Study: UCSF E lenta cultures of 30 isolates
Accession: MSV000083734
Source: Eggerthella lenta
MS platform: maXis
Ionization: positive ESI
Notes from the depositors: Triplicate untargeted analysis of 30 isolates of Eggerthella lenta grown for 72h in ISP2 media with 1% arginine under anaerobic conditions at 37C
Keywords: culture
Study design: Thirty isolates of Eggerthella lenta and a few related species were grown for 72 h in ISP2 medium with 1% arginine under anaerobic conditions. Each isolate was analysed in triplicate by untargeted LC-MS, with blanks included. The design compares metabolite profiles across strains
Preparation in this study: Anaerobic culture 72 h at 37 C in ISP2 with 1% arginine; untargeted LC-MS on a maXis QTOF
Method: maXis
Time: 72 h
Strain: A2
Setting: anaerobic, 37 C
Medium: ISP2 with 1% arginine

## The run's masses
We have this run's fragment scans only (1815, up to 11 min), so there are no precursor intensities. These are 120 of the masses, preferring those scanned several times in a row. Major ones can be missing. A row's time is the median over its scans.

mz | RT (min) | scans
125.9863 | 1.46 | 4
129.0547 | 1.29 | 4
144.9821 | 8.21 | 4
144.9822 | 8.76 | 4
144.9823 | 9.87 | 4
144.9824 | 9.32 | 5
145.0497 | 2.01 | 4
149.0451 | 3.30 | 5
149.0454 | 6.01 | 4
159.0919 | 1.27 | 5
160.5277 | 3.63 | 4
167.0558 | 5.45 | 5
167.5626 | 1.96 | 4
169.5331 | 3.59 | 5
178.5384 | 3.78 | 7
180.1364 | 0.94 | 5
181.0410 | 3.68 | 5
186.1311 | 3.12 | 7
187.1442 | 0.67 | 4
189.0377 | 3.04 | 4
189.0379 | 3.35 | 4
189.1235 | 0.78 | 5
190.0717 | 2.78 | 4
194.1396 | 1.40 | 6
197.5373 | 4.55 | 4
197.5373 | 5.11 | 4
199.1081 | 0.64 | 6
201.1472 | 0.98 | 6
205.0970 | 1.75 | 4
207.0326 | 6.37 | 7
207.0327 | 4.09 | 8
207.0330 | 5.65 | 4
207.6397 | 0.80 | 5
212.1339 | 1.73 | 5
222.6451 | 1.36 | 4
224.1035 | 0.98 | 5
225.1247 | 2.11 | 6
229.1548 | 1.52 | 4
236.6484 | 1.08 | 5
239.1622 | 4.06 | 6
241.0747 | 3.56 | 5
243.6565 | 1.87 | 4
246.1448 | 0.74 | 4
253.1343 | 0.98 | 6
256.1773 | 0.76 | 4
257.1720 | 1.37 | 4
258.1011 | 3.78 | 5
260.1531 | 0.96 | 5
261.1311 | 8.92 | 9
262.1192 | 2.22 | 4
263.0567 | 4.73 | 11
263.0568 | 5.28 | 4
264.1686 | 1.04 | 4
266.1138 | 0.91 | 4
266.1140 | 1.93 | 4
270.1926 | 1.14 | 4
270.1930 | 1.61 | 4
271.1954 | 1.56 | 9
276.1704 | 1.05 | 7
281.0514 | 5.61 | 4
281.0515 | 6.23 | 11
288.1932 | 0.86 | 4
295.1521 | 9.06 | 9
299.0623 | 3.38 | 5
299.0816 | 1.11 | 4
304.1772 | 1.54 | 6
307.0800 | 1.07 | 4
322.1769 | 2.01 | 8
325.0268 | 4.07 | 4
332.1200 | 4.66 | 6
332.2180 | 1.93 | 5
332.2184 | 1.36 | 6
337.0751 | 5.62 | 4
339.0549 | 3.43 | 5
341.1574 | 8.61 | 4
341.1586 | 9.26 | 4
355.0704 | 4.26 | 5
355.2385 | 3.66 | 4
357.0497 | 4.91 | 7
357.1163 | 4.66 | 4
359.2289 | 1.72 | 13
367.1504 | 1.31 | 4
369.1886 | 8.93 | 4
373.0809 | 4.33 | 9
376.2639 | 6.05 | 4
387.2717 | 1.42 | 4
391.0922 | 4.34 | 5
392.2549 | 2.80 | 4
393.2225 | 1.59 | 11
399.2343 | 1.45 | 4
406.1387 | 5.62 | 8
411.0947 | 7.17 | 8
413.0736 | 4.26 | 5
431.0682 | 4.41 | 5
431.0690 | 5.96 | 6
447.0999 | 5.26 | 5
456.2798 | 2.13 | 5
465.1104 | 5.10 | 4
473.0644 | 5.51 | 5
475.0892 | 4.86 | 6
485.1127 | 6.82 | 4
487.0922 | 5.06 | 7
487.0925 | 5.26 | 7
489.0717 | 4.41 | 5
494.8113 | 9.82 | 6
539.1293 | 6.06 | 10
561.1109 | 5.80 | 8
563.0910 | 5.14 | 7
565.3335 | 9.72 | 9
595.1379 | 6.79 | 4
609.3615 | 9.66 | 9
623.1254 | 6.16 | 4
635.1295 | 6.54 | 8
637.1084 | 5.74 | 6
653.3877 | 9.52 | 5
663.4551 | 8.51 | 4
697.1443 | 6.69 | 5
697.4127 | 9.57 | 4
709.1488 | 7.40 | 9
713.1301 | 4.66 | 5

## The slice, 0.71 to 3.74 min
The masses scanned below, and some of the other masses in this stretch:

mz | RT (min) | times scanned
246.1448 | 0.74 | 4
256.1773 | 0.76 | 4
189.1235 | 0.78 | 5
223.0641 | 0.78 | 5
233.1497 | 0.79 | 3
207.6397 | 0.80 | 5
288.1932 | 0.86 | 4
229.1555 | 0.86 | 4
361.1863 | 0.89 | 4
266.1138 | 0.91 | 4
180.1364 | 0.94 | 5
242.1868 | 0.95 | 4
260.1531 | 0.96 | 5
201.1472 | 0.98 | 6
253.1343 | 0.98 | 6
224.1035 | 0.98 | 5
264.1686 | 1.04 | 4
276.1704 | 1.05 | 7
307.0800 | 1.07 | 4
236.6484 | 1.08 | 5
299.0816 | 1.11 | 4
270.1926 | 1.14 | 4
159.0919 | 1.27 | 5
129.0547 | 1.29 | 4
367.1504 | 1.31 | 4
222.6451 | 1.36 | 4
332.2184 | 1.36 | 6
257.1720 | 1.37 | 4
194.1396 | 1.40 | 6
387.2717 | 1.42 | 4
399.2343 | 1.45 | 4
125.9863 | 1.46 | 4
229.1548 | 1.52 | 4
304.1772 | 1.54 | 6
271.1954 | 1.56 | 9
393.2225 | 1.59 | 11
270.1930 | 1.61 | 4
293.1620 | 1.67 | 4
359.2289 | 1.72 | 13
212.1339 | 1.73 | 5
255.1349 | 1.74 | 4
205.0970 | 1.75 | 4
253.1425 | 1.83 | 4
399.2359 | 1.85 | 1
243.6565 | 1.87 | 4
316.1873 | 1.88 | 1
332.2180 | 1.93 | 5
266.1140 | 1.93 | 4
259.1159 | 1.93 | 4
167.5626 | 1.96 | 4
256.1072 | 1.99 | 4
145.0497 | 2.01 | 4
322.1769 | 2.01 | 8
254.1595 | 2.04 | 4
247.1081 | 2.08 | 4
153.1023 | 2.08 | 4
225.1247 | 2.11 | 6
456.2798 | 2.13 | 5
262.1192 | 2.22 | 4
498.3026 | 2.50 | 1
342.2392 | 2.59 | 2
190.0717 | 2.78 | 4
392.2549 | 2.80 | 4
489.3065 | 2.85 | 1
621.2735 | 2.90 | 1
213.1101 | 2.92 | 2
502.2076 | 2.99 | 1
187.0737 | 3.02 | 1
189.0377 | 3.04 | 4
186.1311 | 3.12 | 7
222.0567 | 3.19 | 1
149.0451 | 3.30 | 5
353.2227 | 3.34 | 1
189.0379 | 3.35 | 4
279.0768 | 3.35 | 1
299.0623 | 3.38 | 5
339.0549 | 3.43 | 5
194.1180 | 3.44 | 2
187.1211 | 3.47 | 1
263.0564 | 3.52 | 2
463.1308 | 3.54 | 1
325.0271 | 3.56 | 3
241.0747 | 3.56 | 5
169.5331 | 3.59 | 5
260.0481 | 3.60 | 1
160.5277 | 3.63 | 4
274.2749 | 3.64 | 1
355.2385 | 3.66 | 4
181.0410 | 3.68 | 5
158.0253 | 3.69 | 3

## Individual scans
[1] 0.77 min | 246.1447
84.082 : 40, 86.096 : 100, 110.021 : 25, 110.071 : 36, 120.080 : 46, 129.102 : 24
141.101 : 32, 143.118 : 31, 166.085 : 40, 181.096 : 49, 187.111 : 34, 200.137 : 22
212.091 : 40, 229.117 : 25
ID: Ion formula probably C10H20N3O4+. Likely class: Carboxylic acids and derivatives.
Peak formulas, by exact mass: m/z 229.117 C10H17N2O4+ (NH3 lost); m/z 143.118 C7H15N2O+ (C3H5NO3 lost); m/z 129.102 C6H13N2O+ (C4H7NO3 lost); m/z 120.080 C8H10N+; m/z 110.071 C5H8N3+ (C5H12O4 lost); m/z 86.096 C5H12N+ (C5H8N2O4 lost); m/z 84.082 C5H10N+ (C5H10N2O4 lost)
Possible structures for C10H19N3O4 [M+H]+ (probability): Asparaginyl-Isoleucine, CCC(C)C(NC(=O)C(N)CC(N)=O)C(=O)O: 14%; something else: 86%

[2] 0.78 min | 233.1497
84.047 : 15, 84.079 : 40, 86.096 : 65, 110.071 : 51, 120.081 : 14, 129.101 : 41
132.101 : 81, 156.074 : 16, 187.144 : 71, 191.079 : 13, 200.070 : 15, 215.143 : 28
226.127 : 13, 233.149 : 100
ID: Composition C10H21N2O4+; not identified further. This scan alone may not settle the call.

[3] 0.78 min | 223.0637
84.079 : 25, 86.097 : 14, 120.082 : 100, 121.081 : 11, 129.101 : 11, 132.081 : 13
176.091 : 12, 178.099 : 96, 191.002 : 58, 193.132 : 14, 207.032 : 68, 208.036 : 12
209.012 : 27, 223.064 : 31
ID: Fragments with one fitting formula: 132.081 C9H10N+, 120.082 C8H10N+.

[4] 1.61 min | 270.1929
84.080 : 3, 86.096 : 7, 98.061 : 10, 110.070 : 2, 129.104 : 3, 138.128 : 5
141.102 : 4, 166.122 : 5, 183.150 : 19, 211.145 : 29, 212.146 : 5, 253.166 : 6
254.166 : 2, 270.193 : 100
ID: Tentatively cyclo(L-Leu-Arg), CC(C)CC1NC(=O)C(CCCNC(=N)N)NC1=O or a related isomer (C12H23N5O2, [M+H]+). Likely class: Carboxylic acids and derivatives.
Peak formulas, by exact mass: m/z 270.193 C12H24N5O2+ precursor; m/z 253.166 C12H21N4O2+ (NH3 lost); m/z 211.145 C11H19N2O2+ (CH5N3 lost); m/z 183.150 C10H19N2O+ (C2H5N3O lost); m/z 166.122 C10H16NO+ (C2H8N4O lost); m/z 141.102 C7H13N2O+ (C5H11N3O lost); m/z 138.128 C9H16N+ (C3H8N4O2 lost); m/z 98.061 C5H8NO+ (C7H16N4O lost); m/z 86.096 C5H12N+ (C7H12N4O2 lost); m/z 84.080 C5H10N+ (C7H14N4O2 lost)
Possible structures for C12H23N5O2 [M+H]+ (probability): cyclo(L-Leu-Arg), CC(C)CC1NC(=O)C(CCCNC(=N)N)NC1=O: 44%; CCC(C)C1NC(=O)C(CCCNC(=N)N)NC1=O (in silico): 7%; something else: 49%

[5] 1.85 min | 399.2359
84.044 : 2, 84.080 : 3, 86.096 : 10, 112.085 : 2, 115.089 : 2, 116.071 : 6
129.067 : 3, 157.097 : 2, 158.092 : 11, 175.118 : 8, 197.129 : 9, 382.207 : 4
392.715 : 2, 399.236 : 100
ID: C17H31N6O5+; most likely C17H30N6O5 as [M+H]+. No structure assigned. Likely class: Polypeptides.
Peak formulas, by exact mass: m/z 399.236 C17H31N6O5+ precursor; m/z 197.129 C10H17N2O2+; m/z 175.118 C6H15N4O2+; m/z 158.092 C6H12N3O2+; m/z 157.097 C7H13N2O2+; m/z 129.067 C5H9N2O2+; m/z 116.071 C5H10NO2+; m/z 86.096 C5H12N+; m/z 84.080 C5H10N+
Possible structures for C17H30N6O5 [M+H]+ (probability): CC(C)CC(NC(=O)C1CCC(=O)N1)C(=O)NC(CCCN=C(N)N)C(=O)O: 13%; Pyroglutamylisoleucylarginine, CCC(C)C(NC(=O)C1CCC(=O)N1)C(=O)NC(CCCN=C(N)N)C(=O)O: 8%; something else: 79%

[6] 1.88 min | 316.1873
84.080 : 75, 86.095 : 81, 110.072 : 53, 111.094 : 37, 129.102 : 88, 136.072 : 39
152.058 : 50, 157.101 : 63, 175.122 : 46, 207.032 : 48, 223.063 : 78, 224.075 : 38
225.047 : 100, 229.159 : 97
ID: Ion formula probably C14H26N3O5+. The call may need more than this one scan.

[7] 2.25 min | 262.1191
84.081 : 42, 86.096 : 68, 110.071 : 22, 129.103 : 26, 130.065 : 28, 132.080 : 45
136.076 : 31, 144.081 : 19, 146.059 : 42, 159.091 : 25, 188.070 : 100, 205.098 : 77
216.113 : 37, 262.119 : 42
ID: Tentatively Glycyl-tryptophan, NCC(=O)NC(Cc1c[nH]c2ccccc12)C(=O)O or a related isomer (C13H15N3O3, [M+H]+). Likely class: Carboxylic acids and derivatives.
Peak formulas, by exact mass: m/z 262.119 C13H16N3O3+ precursor; m/z 216.113 C12H14N3O+ (CH2O2 lost); m/z 205.098 C11H13N2O2+ (C2H3NO lost); m/z 188.070 C11H10NO2+ (C2H6N2O lost); m/z 159.091 C10H11N2+ (C3H5NO3 lost); m/z 146.059 C9H8NO+ (C4H8N2O2 lost); m/z 144.081 C10H10N+ (C3H6N2O3 lost); m/z 136.076 C8H10NO+ (C5H6N2O2 lost); m/z 132.080 C9H10N+ (C4H6N2O3 lost); m/z 130.065 C9H8N+ (C4H8N2O3 lost); m/z 110.071 C5H8N3+ (C8H8O3 lost); m/z 86.096 C5H12N+ (C8H4N2O3 lost); m/z 84.081 C5H10N+ (C8H6N2O3 lost)

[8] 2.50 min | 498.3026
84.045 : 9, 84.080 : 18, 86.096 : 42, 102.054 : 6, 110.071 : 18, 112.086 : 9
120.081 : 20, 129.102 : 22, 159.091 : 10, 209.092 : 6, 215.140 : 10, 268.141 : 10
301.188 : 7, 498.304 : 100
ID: Fragments with one fitting formula: 120.081 C8H10N+, 112.086 C5H10N3+, 110.071 C5H8N3+, 102.054 C4H8NO2+, 86.096 C5H12N+, 84.080 C5H10N+, 84.045 C4H6NO+.

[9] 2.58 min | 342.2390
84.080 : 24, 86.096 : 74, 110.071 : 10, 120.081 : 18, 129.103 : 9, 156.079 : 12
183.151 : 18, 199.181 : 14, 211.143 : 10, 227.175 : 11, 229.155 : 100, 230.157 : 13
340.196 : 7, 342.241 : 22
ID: [M+H]+ of C17H31N3O4; probably diprotin A, CCC(C)C(N)C(=O)N1CCCC1C(=O)NC(C(=O)O)C(C)CC or a near isomer. Likely class: Carboxylic acids and derivatives.
Peak formulas, by exact mass: m/z 342.241 C17H32N3O4+ precursor; m/z 229.155 C11H21N2O3+ (C6H11NO lost); m/z 227.175 C12H23N2O2+ (C5H9NO2 lost); m/z 199.181 C11H23N2O+ (C6H9NO3 lost); m/z 129.103 C6H13N2O+; m/z 120.081 C8H10N+; m/z 110.071 C5H8N3+; m/z 86.096 C5H12N+; m/z 84.080 C5H10N+
Possible structures for C17H31N3O4 [M+H]+ (probability): diprotin A, CCC(C)C(N)C(=O)N1CCCC1C(=O)NC(C(=O)O)C(C)CC: 31%; Leu-Pro-Ile, CCC(C)C(NC(=O)C1CCCN1C(=O)C(N)CC(C)C)C(=O)O: 6%; Ile-Pro-Leu, CCC(C)C(N)C(=O)N1CCCC1C(=O)NC(CC(C)C)C(=O)O: 4%; Leu-Pro-Leu, CC(C)CC(N)C(=O)N1CCCC1C(=O)NC(CC(C)C)C(=O)O: 3%; something else: 56%

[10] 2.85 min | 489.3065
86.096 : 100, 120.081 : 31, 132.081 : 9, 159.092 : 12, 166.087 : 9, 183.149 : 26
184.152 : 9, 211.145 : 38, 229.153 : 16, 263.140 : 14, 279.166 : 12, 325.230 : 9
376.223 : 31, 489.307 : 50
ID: C26H41N4O5+; most likely C26H40N4O5 as [M+H]+. No structure assigned. Likely class: Polypeptides.
Peak formulas, by exact mass: m/z 489.307 C26H41N4O5+ precursor; m/z 376.223 C20H30N3O4+ (C6H11NO lost); m/z 325.230 C21H29N2O+ (C5H12N2O4 lost); m/z 279.166 C10H23N4O5+; m/z 263.140 C14H19N2O3+; m/z 211.145 C11H19N2O2+; m/z 183.149 C10H19N2O+; m/z 166.087 C9H12NO2+; m/z 159.092 C10H11N2+; m/z 132.081 C9H10N+; m/z 120.081 C8H10N+; m/z 86.096 C5H12N+

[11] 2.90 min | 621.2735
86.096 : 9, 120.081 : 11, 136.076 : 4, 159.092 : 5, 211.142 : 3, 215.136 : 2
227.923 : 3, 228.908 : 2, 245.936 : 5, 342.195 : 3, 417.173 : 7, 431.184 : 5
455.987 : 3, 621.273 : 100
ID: Fragments with one fitting formula: 120.081 C8H10N+, 86.096 C5H12N+.

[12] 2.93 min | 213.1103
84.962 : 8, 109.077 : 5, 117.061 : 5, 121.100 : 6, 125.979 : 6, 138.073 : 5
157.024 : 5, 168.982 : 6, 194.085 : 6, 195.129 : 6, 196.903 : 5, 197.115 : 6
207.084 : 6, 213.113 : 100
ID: Fragments with one fitting formula: 109.077 C6H9N2+.

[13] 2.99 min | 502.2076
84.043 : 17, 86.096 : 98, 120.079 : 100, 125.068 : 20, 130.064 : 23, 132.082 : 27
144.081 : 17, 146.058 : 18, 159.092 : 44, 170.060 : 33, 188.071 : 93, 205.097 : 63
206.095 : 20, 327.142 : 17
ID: C27H28N5O5+; most likely C27H27N5O5 as [M+H]+. No structure assigned. Likely class: Carboxylic acids and derivatives.
Peak formulas, by exact mass: m/z 206.095 C12H14O3+•; m/z 205.097 C11H13N2O2+; m/z 188.071 C11H10NO2+; m/z 170.060 C11H8NO+; m/z 159.092 C10H11N2+; m/z 144.081 C10H10N+; m/z 132.082 C9H10N+; m/z 86.096 C5H12N+
Possible structures for C27H27N5O5 [M+H]+ (probability): O=C1CCC(C(=O)NC(Cc2c[nH]c3ccccc23)C(=O)NC(Cc2c[nH]c3ccccc23)C(=O)O)N1 (in silico): 14%; something else: 86%

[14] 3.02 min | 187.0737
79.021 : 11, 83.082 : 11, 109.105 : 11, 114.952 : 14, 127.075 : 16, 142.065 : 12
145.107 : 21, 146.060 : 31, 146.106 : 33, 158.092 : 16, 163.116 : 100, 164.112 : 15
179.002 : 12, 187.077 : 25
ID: Composition C10H12NaO2+; not identified further. Another ion of the same compound would help confirm this. Some main peaks are unassigned, so the spectrum may be mixed.

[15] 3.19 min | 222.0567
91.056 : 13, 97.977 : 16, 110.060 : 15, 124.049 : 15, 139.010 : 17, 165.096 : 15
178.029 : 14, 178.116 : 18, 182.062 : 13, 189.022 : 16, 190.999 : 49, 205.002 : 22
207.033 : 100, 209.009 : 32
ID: Composition C9H13NNaO2S+; not identified further. Another ion of the same compound would help confirm this. Some main peaks are unassigned, so the spectrum may be mixed.

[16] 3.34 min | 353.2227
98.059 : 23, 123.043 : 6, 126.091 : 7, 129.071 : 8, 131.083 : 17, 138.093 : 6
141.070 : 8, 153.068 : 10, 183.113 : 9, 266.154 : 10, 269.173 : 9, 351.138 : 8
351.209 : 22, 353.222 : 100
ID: Ion formula probably C22H29N2O2+. This scan alone may not settle the call.

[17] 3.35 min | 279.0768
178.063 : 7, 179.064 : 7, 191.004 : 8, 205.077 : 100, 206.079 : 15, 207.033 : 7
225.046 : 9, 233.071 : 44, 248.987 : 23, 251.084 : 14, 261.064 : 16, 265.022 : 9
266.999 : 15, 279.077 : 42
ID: C16H11N2O3+; most likely C16H10N2O3 as [M+H]+. No structure assigned. This scan alone may not settle the call.
Peak formulas, by exact mass: m/z 279.077 C16H11N2O3+ precursor; m/z 233.071 C15H9N2O+ (CH2O2 lost); m/z 205.077 C14H9N2+ (C2H2O3 lost)

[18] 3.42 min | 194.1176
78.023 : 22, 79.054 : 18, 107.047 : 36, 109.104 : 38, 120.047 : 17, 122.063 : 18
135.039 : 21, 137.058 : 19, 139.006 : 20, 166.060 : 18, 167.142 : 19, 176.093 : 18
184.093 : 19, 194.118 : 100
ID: Ion formula probably C11H16NO2+. Some main peaks are unassigned, so the spectrum may be mixed.

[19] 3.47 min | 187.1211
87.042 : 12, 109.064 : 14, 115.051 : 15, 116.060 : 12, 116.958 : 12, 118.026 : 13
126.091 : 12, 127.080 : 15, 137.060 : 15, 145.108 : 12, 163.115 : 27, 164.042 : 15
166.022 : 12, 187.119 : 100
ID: Unassigned.

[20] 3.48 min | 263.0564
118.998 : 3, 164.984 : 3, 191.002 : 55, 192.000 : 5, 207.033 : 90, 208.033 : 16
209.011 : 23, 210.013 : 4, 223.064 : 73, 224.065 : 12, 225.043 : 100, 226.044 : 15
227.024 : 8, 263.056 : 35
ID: Reads as siloxane background ion.

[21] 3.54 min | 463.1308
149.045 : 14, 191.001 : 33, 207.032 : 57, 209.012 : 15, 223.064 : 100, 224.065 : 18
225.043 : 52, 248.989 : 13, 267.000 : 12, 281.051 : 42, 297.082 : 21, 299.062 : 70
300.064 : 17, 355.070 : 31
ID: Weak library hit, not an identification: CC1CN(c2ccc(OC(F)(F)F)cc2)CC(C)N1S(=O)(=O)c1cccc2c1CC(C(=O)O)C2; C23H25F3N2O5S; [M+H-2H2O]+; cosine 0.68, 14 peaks.

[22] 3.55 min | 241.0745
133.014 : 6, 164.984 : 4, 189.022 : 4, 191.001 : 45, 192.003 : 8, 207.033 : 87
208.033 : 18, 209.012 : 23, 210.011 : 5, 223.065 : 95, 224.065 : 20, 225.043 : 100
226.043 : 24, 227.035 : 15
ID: Reads as siloxane background ion.

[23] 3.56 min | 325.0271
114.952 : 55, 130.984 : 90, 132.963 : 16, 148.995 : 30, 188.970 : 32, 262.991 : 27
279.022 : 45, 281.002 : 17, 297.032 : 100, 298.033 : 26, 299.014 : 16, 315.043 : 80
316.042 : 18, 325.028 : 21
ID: Probably not a sample metabolite as such: calcium adduct ion, CaC9H17O8S+.

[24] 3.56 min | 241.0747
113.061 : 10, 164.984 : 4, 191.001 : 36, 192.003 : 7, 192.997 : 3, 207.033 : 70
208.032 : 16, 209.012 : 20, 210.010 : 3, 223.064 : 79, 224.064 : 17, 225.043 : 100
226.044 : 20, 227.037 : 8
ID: Reads as siloxane background ion.

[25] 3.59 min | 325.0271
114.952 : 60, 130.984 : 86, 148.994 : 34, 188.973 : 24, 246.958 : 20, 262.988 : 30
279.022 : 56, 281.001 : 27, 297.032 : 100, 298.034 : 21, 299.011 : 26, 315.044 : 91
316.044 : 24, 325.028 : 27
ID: Probably not a sample metabolite as such: calcium adduct ion, CaC9H17O8S+.

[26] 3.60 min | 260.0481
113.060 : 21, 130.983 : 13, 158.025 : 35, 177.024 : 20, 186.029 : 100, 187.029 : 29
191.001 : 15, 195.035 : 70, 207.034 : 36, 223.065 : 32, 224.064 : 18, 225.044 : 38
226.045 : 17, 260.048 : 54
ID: Reads as metal adduct ion.

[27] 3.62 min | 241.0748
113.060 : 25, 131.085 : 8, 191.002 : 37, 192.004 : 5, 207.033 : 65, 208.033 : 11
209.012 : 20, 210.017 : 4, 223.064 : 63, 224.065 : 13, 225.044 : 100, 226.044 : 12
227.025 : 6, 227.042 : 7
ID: Reads as siloxane background ion.

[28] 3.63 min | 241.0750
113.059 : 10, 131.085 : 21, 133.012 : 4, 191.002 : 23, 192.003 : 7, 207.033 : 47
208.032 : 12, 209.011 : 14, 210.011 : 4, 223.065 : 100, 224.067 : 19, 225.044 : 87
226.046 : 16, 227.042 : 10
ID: Reads as siloxane background ion.

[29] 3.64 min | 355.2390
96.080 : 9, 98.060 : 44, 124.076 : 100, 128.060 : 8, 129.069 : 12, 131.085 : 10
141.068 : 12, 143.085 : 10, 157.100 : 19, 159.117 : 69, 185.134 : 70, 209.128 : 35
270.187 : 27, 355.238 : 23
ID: Ion formula probably C22H31N2O2+.
Peak formulas, by exact mass: m/z 355.238 C22H31N2O2+ precursor; m/z 270.187 C18H24NO+ (C4H7NO lost); m/z 209.128 C11H17N2O2+ (C11H14 lost); m/z 159.117 C12H15+ (C10H16N2O2 lost); m/z 131.085 C10H11+; m/z 124.076 C7H10NO+; m/z 98.060 C5H8NO+

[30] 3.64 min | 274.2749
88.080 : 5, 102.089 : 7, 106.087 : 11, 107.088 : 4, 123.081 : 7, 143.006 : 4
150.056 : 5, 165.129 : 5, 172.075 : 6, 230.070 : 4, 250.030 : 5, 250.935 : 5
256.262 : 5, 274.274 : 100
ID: Composition C16H36NO2+; not identified further.

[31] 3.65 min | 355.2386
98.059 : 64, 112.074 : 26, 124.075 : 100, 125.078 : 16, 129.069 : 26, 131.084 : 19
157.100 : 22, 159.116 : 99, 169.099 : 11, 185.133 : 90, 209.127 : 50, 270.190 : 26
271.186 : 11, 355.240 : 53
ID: Ion formula probably C22H31N2O2+. This scan alone may not settle the call.

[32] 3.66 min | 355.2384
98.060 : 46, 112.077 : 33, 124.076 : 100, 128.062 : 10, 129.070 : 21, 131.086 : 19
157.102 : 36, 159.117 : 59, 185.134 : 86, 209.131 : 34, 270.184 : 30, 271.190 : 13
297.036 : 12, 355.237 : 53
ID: Ion formula probably C22H31N2O2+.
Peak formulas, by exact mass: m/z 355.237 C22H31N2O2+ precursor; m/z 270.184 C18H24NO+ (C4H7NO lost); m/z 185.134 C14H17+ (C8H14N2O2 lost); m/z 159.117 C12H15+ (C10H16N2O2 lost); m/z 157.102 C12H13+ (C10H18N2O2 lost); m/z 131.086 C10H11+; m/z 129.070 C10H9+; m/z 124.076 C7H10NO+; m/z 112.077 C6H10NO+; m/z 98.060 C5H8NO+

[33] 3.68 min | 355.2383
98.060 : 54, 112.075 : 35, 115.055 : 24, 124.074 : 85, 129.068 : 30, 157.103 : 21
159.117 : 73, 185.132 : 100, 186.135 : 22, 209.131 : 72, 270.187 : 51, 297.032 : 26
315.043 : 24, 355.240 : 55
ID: Ion formula probably C22H31N2O2+. This scan alone may not settle the call.

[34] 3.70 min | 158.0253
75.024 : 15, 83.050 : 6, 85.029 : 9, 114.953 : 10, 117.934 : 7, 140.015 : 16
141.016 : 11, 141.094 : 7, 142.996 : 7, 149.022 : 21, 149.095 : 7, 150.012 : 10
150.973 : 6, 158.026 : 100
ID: Mass differences fit H2O to 140.015. Fragments with one fitting formula: 83.050 C5H7O+.

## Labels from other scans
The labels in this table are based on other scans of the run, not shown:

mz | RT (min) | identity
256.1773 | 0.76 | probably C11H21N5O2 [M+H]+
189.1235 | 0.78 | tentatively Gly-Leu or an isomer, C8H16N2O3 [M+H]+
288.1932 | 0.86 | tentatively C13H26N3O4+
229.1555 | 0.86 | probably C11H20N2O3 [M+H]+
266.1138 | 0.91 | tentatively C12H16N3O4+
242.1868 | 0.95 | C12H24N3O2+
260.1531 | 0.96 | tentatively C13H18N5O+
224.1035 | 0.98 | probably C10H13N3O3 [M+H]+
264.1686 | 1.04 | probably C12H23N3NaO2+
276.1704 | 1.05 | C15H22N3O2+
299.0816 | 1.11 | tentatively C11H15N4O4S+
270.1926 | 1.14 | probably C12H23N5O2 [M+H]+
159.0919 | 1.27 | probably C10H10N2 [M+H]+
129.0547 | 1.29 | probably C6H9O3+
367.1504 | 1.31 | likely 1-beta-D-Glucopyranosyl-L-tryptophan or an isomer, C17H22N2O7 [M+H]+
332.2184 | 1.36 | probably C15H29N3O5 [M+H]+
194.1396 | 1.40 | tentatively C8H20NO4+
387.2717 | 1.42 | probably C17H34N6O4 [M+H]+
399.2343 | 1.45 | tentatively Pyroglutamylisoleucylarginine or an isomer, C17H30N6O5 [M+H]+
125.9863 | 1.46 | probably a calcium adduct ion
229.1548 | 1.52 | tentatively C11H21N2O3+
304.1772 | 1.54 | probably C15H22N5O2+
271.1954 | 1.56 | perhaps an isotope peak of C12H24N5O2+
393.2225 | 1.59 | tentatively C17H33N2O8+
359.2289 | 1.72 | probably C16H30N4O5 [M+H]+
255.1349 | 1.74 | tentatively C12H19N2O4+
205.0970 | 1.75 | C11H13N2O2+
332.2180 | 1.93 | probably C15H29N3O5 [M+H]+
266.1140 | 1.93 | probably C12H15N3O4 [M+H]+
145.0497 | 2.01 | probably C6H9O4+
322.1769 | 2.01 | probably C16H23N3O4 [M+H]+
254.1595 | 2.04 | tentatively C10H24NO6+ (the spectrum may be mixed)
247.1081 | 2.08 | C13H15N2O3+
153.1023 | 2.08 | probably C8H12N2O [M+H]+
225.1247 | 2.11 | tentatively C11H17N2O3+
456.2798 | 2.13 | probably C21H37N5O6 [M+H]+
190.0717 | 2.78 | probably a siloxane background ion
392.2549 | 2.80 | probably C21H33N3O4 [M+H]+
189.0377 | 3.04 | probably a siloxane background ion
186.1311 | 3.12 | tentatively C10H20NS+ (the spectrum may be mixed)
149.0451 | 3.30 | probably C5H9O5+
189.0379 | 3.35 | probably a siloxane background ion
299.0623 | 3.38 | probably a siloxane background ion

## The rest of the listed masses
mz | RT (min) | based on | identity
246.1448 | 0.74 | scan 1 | tentatively C10H20N3O4+
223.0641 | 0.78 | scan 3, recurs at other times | unknown (perhaps background, or a peak's tail)
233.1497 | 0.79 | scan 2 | probably C10H21N2O4+
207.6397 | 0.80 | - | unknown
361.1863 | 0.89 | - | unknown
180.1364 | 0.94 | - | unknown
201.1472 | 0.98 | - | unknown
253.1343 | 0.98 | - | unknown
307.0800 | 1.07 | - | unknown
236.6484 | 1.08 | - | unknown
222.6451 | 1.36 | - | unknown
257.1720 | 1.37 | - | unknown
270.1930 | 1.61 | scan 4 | tentatively cyclo(L-Leu-Arg) or an isomer, C12H23N5O2 [M+H]+
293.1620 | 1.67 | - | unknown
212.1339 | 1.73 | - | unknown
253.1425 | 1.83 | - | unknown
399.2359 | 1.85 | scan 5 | probably C17H30N6O5 [M+H]+
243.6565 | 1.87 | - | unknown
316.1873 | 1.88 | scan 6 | tentatively C14H26N3O5+
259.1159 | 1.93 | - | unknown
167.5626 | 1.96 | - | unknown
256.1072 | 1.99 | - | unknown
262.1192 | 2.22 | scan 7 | tentatively Glycyl-tryptophan or an isomer, C13H15N3O3 [M+H]+
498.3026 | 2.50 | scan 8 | unknown
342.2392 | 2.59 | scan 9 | likely diprotin A or an isomer, C17H31N3O4 [M+H]+
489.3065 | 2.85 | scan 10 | probably C26H40N4O5 [M+H]+
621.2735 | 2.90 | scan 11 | unknown
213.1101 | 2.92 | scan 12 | unknown
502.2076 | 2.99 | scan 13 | probably C27H27N5O5 [M+H]+
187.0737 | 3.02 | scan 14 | probably C10H12NaO2+ (the spectrum may be mixed)
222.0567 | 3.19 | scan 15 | probably C9H13NNaO2S+ (the spectrum may be mixed)
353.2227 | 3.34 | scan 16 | tentatively C22H29N2O2+
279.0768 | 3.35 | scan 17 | probably C16H10N2O3 [M+H]+
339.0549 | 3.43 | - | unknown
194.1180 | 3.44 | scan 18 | tentatively C11H16NO2+ (the spectrum may be mixed)
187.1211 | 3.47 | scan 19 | unknown
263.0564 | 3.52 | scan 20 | probably a siloxane background ion
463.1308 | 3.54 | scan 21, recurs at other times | unknown (perhaps background, or a peak's tail)
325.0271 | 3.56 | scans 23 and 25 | probably a calcium adduct ion
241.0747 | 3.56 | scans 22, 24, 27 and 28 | probably a siloxane background ion
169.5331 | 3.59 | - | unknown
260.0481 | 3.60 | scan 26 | probably a metal adduct ion
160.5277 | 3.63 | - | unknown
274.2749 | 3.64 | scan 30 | probably C16H36NO2+
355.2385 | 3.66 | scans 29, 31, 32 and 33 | tentatively C22H31N2O2+
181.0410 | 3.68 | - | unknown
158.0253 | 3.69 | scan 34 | unknown